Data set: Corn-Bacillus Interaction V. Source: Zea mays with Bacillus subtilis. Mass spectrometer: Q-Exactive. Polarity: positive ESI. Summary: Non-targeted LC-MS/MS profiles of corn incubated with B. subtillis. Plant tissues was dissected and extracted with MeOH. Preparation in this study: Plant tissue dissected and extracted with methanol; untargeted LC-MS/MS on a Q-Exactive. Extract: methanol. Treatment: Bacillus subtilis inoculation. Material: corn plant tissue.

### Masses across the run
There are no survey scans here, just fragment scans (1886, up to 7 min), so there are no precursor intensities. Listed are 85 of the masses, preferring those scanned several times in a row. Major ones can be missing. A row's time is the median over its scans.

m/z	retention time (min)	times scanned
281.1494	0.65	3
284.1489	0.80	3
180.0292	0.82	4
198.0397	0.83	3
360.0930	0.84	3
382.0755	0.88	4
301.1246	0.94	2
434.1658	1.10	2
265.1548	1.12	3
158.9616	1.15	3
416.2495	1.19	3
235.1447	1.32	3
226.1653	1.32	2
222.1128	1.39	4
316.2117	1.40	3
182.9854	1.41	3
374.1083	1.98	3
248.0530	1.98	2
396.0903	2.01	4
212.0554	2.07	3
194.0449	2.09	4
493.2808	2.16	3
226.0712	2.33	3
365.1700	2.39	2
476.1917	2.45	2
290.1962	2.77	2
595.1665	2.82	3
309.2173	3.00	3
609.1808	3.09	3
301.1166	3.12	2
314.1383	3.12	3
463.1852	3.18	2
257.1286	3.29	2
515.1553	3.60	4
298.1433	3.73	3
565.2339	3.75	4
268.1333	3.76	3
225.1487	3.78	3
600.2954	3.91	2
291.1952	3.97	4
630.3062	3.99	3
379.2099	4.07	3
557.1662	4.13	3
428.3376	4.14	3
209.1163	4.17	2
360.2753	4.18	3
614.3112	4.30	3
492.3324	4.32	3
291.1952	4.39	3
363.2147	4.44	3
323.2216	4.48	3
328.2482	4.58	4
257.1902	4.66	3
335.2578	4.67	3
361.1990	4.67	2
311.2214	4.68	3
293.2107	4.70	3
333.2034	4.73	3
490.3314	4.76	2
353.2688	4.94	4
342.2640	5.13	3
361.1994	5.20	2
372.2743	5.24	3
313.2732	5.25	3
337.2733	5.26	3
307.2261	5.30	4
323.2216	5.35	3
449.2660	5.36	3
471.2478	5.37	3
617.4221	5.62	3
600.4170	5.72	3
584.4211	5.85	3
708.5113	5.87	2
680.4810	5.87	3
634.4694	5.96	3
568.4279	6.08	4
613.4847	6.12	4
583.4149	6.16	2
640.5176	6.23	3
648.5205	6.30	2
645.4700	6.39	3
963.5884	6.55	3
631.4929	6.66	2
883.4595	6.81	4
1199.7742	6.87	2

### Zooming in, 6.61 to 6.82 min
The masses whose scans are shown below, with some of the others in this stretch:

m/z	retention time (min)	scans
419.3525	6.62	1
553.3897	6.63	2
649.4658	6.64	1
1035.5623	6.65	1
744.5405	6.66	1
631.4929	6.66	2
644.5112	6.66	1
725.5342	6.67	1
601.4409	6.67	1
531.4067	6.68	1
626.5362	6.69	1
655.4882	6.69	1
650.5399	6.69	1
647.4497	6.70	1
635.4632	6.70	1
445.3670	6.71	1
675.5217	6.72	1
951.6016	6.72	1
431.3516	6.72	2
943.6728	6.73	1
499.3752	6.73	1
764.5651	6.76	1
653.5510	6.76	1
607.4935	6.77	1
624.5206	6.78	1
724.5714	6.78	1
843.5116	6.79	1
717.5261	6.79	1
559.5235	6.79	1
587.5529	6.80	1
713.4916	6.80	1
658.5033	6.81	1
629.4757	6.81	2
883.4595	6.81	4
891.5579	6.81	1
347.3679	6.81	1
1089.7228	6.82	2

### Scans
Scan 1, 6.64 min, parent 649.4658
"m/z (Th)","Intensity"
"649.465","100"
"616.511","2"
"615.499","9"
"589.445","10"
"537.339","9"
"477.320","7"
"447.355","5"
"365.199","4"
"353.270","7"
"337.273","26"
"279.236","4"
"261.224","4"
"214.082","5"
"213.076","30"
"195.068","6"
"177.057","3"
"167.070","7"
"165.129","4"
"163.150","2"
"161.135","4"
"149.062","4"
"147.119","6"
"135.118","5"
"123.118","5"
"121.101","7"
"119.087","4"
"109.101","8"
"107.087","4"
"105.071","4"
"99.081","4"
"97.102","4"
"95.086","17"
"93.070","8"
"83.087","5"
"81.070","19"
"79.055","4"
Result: Likely formula C36H66O8 ([M+Na]+, ion C36H66NaO8+). This ion alone may not settle the call. Estimated probability 0.72.
Annotated peaks:
79.055 C6H7+
81.070 C6H9+
83.087 C6H11+
93.070 C7H9+
95.086 C7H11+
99.081 C6H11O+
109.101 C8H13+
167.070 C9H11O3+
213.076 C10H13O5+
337.273 C21H37O3+
353.270 C21H37O4+
477.320 C26H46NaO6+
537.339 C28H50NaO8+
589.445 C34H62NaO6+
649.465 C36H66NaO8+ (precursor)

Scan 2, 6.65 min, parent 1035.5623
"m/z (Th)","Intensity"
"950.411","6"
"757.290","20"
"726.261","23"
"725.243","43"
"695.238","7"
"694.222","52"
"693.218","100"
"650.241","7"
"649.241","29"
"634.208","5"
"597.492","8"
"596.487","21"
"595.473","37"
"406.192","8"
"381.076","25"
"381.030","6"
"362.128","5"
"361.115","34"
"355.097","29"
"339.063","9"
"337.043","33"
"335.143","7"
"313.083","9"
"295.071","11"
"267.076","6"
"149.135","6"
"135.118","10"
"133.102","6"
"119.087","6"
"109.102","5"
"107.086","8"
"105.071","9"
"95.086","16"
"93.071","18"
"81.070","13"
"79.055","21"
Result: Small ions: 133.102 C10H13+, 109.102 C8H13+, 107.086 C8H11+, 95.086 C7H11+, 81.070 C6H9+. Formula: undetermined. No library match.

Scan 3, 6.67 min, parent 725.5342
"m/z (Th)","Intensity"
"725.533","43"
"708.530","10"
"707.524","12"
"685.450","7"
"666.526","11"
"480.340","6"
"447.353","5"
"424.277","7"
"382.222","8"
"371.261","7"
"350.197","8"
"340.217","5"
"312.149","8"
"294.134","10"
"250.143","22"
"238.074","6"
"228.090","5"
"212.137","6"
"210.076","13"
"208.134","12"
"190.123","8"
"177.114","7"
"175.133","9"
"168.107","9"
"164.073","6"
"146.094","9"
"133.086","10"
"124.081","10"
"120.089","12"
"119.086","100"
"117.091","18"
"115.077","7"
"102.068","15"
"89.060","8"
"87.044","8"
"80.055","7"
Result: Neutral losses: H2O to 707.524. Small ions: 133.086 C6H13O3+, 119.086 C9H11+, 89.060 C4H9O2+, 87.044 C4H7O2+. Formula: undetermined. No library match.

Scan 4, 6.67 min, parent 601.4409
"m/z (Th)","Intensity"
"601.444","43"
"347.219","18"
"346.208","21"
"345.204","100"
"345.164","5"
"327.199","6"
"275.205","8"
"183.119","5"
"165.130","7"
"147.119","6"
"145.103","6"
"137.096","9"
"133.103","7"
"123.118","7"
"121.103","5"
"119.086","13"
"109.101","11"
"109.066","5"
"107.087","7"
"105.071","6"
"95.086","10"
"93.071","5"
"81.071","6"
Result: Small ions: 137.096 C9H13O+, 119.086 C9H11+, 109.101 C8H13+, 95.086 C7H11+. Formula: undetermined. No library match.

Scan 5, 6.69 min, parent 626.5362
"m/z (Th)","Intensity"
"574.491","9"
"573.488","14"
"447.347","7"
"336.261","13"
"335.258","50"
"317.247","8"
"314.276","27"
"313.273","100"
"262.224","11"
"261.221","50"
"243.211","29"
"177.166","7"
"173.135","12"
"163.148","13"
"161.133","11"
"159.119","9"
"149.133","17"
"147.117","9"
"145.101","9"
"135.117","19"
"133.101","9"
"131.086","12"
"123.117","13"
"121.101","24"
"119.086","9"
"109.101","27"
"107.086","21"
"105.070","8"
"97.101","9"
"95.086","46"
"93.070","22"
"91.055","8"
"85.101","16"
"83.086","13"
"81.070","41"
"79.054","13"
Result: Ion formula probably C37H72NO6+.
Annotated peaks:
79.054 C6H7+
81.070 C6H9+
83.086 C6H11+
85.101 C6H13+
91.055 C7H7+
93.070 C7H9+
95.086 C7H11+
97.101 C7H13+
105.070 C8H9+
107.086 C8H11+
109.101 C8H13+
119.086 C9H11+
123.117 C9H15+
131.086 C10H11+
133.101 C10H13+
135.117 C10H15+
145.101 C11H13+
147.117 C11H15+
149.133 C11H17+
161.133 C12H17+
163.148 C12H19+
243.211 C18H27+
261.221 C18H29O+
313.273 C19H37O3+
317.247 C21H33O2+
335.258 C21H35O3+
573.488 C37H65O4+

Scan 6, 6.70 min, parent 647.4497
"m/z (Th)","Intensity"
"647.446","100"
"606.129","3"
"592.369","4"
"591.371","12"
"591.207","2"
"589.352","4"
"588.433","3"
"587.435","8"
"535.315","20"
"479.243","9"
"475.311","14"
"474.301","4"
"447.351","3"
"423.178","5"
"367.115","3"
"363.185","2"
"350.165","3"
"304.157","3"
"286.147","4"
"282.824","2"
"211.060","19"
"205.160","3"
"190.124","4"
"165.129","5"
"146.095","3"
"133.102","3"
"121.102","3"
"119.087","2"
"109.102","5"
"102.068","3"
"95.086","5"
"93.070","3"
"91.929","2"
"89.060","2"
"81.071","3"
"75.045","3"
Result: The ion is C36H64NaO8+. This scan alone may not settle the call.

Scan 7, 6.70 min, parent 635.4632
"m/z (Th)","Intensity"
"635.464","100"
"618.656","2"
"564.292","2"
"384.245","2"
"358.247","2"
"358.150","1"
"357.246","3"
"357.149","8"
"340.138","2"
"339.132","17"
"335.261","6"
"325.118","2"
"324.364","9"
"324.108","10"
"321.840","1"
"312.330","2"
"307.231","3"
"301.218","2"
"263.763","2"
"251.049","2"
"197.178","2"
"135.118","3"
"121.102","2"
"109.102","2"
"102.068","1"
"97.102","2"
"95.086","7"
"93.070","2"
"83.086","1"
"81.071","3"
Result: The ion is C39H64NaO5+. This ion alone may not settle the call.

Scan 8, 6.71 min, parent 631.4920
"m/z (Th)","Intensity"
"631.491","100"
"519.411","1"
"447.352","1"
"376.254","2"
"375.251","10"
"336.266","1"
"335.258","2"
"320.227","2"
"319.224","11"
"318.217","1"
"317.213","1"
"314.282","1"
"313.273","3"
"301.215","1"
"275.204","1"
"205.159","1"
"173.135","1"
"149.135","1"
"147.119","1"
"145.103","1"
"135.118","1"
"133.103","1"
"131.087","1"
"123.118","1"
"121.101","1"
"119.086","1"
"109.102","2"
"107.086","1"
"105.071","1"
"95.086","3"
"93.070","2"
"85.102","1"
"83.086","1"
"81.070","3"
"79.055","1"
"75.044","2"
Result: Ion formula probably C37H68NaO6+.
Annotated peaks:
75.044 C3H7O2+
79.055 C6H7+
81.070 C6H9+
83.086 C6H11+
85.102 C6H13+
93.070 C7H9+
95.086 C7H11+
107.086 C8H11+
119.086 C9H11+
205.159 C14H21O+
313.273 C19H37O3+
317.213 C20H29O3+
319.224 C18H32NaO3+
335.258 C21H35O3+
375.251 C21H36NaO4+
631.491 C37H68NaO6+ (precursor)

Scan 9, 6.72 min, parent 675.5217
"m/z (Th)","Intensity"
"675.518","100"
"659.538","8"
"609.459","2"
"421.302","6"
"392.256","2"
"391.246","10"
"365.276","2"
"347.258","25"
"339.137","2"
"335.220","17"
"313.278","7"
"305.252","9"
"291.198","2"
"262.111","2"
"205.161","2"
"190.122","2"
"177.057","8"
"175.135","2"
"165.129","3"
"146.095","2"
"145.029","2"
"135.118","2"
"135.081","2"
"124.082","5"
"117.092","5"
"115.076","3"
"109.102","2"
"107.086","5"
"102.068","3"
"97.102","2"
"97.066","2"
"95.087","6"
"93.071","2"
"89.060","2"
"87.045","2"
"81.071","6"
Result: Small ions: 135.081 C9H11O+, 107.086 C8H11+, 97.102 C7H13+, 93.071 C7H9+, 89.060 C4H9O2+, 87.045 C4H7O2+. Formula: undetermined. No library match.

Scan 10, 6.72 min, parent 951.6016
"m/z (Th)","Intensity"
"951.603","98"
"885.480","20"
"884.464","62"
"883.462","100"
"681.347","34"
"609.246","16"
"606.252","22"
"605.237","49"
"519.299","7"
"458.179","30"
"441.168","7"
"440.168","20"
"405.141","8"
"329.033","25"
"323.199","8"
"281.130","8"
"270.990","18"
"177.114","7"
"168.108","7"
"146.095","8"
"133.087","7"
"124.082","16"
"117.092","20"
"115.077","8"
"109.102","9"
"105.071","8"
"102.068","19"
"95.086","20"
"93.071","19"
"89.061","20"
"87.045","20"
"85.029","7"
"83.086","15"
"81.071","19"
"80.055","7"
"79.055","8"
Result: Small ions: 109.102 C8H13+, 105.071 C8H9+, 87.045 C4H7O2+, 85.029 C4H5O2+, 83.086 C6H11+, 79.055 C6H7+. Formula: undetermined. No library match.

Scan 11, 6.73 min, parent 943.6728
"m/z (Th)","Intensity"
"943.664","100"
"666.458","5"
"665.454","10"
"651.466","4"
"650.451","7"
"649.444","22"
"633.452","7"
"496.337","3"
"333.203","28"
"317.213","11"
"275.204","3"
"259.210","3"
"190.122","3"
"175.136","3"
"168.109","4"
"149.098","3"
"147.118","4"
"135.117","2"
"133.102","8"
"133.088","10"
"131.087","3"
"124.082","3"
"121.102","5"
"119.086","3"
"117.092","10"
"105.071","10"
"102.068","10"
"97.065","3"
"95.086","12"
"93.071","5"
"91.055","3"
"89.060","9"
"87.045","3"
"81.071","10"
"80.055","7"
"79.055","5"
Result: Small ions: 135.117 C10H15+, 133.102 C10H13+, 119.086 C9H11+, 105.071 C8H9+, 97.065 C6H9O+, 95.086 C7H11+, 93.071 C7H9+, 91.055 C7H7+, 89.060 C4H9O2+, 87.045 C4H7O2+, 81.071 C6H9+, 79.055 C6H7+. Commonly read as 89.060 (polyethylene glycol unit), though other structures fit. Formula: undetermined. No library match.

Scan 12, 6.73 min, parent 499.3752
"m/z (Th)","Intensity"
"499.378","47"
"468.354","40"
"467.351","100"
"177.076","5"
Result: Ion formula probably C30H52NaO4+. Estimated probability 0.85. Likely class: Steroids and steroid derivatives.
Annotated peaks:
467.351 C29H48NaO3+
499.378 C30H52NaO4+ (precursor)

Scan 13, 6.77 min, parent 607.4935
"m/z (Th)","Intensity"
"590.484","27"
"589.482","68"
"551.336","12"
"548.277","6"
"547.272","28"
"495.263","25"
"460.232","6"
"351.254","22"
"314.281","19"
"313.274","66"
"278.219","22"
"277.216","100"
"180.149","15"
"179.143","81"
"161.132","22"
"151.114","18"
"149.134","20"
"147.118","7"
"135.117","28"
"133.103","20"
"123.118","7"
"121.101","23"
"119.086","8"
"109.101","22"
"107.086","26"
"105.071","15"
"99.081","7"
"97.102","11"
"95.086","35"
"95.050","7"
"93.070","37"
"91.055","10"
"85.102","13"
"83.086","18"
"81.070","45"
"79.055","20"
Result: Ion formula probably C37H67O6+.
Annotated peaks:
79.055 C6H7+
81.070 C6H9+
83.086 C6H11+
85.102 C6H13+
91.055 C7H7+
93.070 C7H9+
95.050 C6H7O+
95.086 C7H11+
97.102 C7H13+
99.081 C6H11O+
107.086 C8H11+
109.101 C8H13+
119.086 C9H11+
135.117 C10H15+
161.132 C12H17+
179.143 C12H19O+
277.216 C18H29O2+
313.274 C19H37O3+
351.254 C21H35O4+
589.482 C37H65O5+

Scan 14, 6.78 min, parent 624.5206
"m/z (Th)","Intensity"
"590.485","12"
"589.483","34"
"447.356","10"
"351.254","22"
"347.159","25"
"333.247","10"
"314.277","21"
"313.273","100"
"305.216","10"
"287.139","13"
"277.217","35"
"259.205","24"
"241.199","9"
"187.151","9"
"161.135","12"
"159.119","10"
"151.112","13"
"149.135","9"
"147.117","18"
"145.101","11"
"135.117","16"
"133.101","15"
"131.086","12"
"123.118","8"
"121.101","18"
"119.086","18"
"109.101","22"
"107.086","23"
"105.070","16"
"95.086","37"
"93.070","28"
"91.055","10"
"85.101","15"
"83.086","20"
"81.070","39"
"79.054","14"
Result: Ion formula probably C37H70NO6+.
Annotated peaks:
79.054 C6H7+
81.070 C6H9+
83.086 C6H11+
85.101 C6H13+
91.055 C7H7+
93.070 C7H9+
95.086 C7H11+
105.070 C8H9+
107.086 C8H11+
109.101 C8H13+
119.086 C9H11+
131.086 C10H11+
133.101 C10H13+
135.117 C10H15+
145.101 C11H13+
147.117 C11H15+
151.112 C10H15O+
259.205 C18H27O+
277.217 C18H29O2+
313.273 C19H37O3+
351.254 C21H35O4+
589.483 C37H65O5+

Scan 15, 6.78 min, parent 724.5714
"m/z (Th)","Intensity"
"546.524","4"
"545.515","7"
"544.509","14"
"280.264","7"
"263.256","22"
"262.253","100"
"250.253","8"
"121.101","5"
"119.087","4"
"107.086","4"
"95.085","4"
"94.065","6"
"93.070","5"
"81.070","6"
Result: Probably HexCer 36:3;O2, C42H77NO8, as [M+H]+. Estimated probability 0.70.
Annotated peaks:
81.070 C6H9+
93.070 C7H9+
94.065 C6H8N+
95.085 C7H11+
107.086 C8H11+
250.253 C17H32N+
262.253 C18H32N+
280.264 C18H34NO+
544.509 C36H66NO2+
546.524 C36H68NO2+

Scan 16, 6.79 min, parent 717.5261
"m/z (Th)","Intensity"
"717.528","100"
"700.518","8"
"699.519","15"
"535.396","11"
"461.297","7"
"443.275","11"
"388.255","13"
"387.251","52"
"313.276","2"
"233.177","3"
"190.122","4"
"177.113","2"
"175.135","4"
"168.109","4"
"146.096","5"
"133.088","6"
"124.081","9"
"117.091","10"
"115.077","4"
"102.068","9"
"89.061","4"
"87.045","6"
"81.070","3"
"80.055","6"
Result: Small ions: 146.096 C10H12N+, 81.070 C6H9+. Formula: undetermined. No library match.

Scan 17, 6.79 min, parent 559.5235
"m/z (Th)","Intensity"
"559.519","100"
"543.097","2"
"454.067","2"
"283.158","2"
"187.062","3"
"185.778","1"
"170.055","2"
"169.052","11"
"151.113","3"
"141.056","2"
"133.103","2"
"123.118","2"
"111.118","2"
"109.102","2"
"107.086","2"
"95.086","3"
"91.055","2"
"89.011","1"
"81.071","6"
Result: Small ions: 123.118 C9H15+, 109.102 C8H13+, 107.086 C8H11+, 95.086 C7H11+, 91.055 C7H7+. Commonly read as 91.055 (benzyl or tropylium), though other structures fit. Formula: undetermined. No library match.

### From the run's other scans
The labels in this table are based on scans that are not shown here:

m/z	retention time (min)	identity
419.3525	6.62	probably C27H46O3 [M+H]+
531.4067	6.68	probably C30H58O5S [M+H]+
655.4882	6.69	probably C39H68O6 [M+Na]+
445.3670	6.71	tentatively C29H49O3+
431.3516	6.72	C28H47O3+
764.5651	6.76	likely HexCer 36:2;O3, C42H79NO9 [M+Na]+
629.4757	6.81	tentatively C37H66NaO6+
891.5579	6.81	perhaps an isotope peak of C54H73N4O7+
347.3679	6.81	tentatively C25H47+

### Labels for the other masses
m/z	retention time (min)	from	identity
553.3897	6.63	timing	probably [M+Na]+ of the molecule that gives 531.4067 (C30H58O5S)
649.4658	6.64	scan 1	probably C36H66O8 [M+Na]+
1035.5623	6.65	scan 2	unknown
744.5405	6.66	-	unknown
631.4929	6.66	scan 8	tentatively C37H68NaO6+
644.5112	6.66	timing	probably [M+NH4]+ of the molecule that gives 649.4658 (C36H66O8)
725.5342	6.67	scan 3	unknown
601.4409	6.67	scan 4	unknown
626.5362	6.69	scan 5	tentatively C37H72NO6+
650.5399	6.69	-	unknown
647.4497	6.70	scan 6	probably C36H64NaO8+
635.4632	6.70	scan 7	probably C39H64NaO5+
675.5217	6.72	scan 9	unknown
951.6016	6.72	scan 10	unknown
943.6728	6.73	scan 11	unknown
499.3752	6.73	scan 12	tentatively C30H52NaO4+
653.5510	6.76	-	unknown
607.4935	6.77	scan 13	tentatively C37H67O6+
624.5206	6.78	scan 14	tentatively C37H70NO6+
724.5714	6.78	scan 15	likely HexCer 36:3;O2, C42H77NO8 [M+H]+
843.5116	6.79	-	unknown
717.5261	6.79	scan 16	unknown
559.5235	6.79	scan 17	unknown
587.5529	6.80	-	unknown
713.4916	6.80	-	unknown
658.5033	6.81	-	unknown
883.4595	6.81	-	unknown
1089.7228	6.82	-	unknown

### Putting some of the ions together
- At 6.64 min, 2 masses probably come from one molecule, C36H66O8: 649.4658 [M+Na]+ and 644.5112 [M+NH4]+.
- At 6.68 min, 2 masses probably come from one molecule, C30H58O5S: 531.4067 [M+H]+ and 553.3897 [M+Na]+.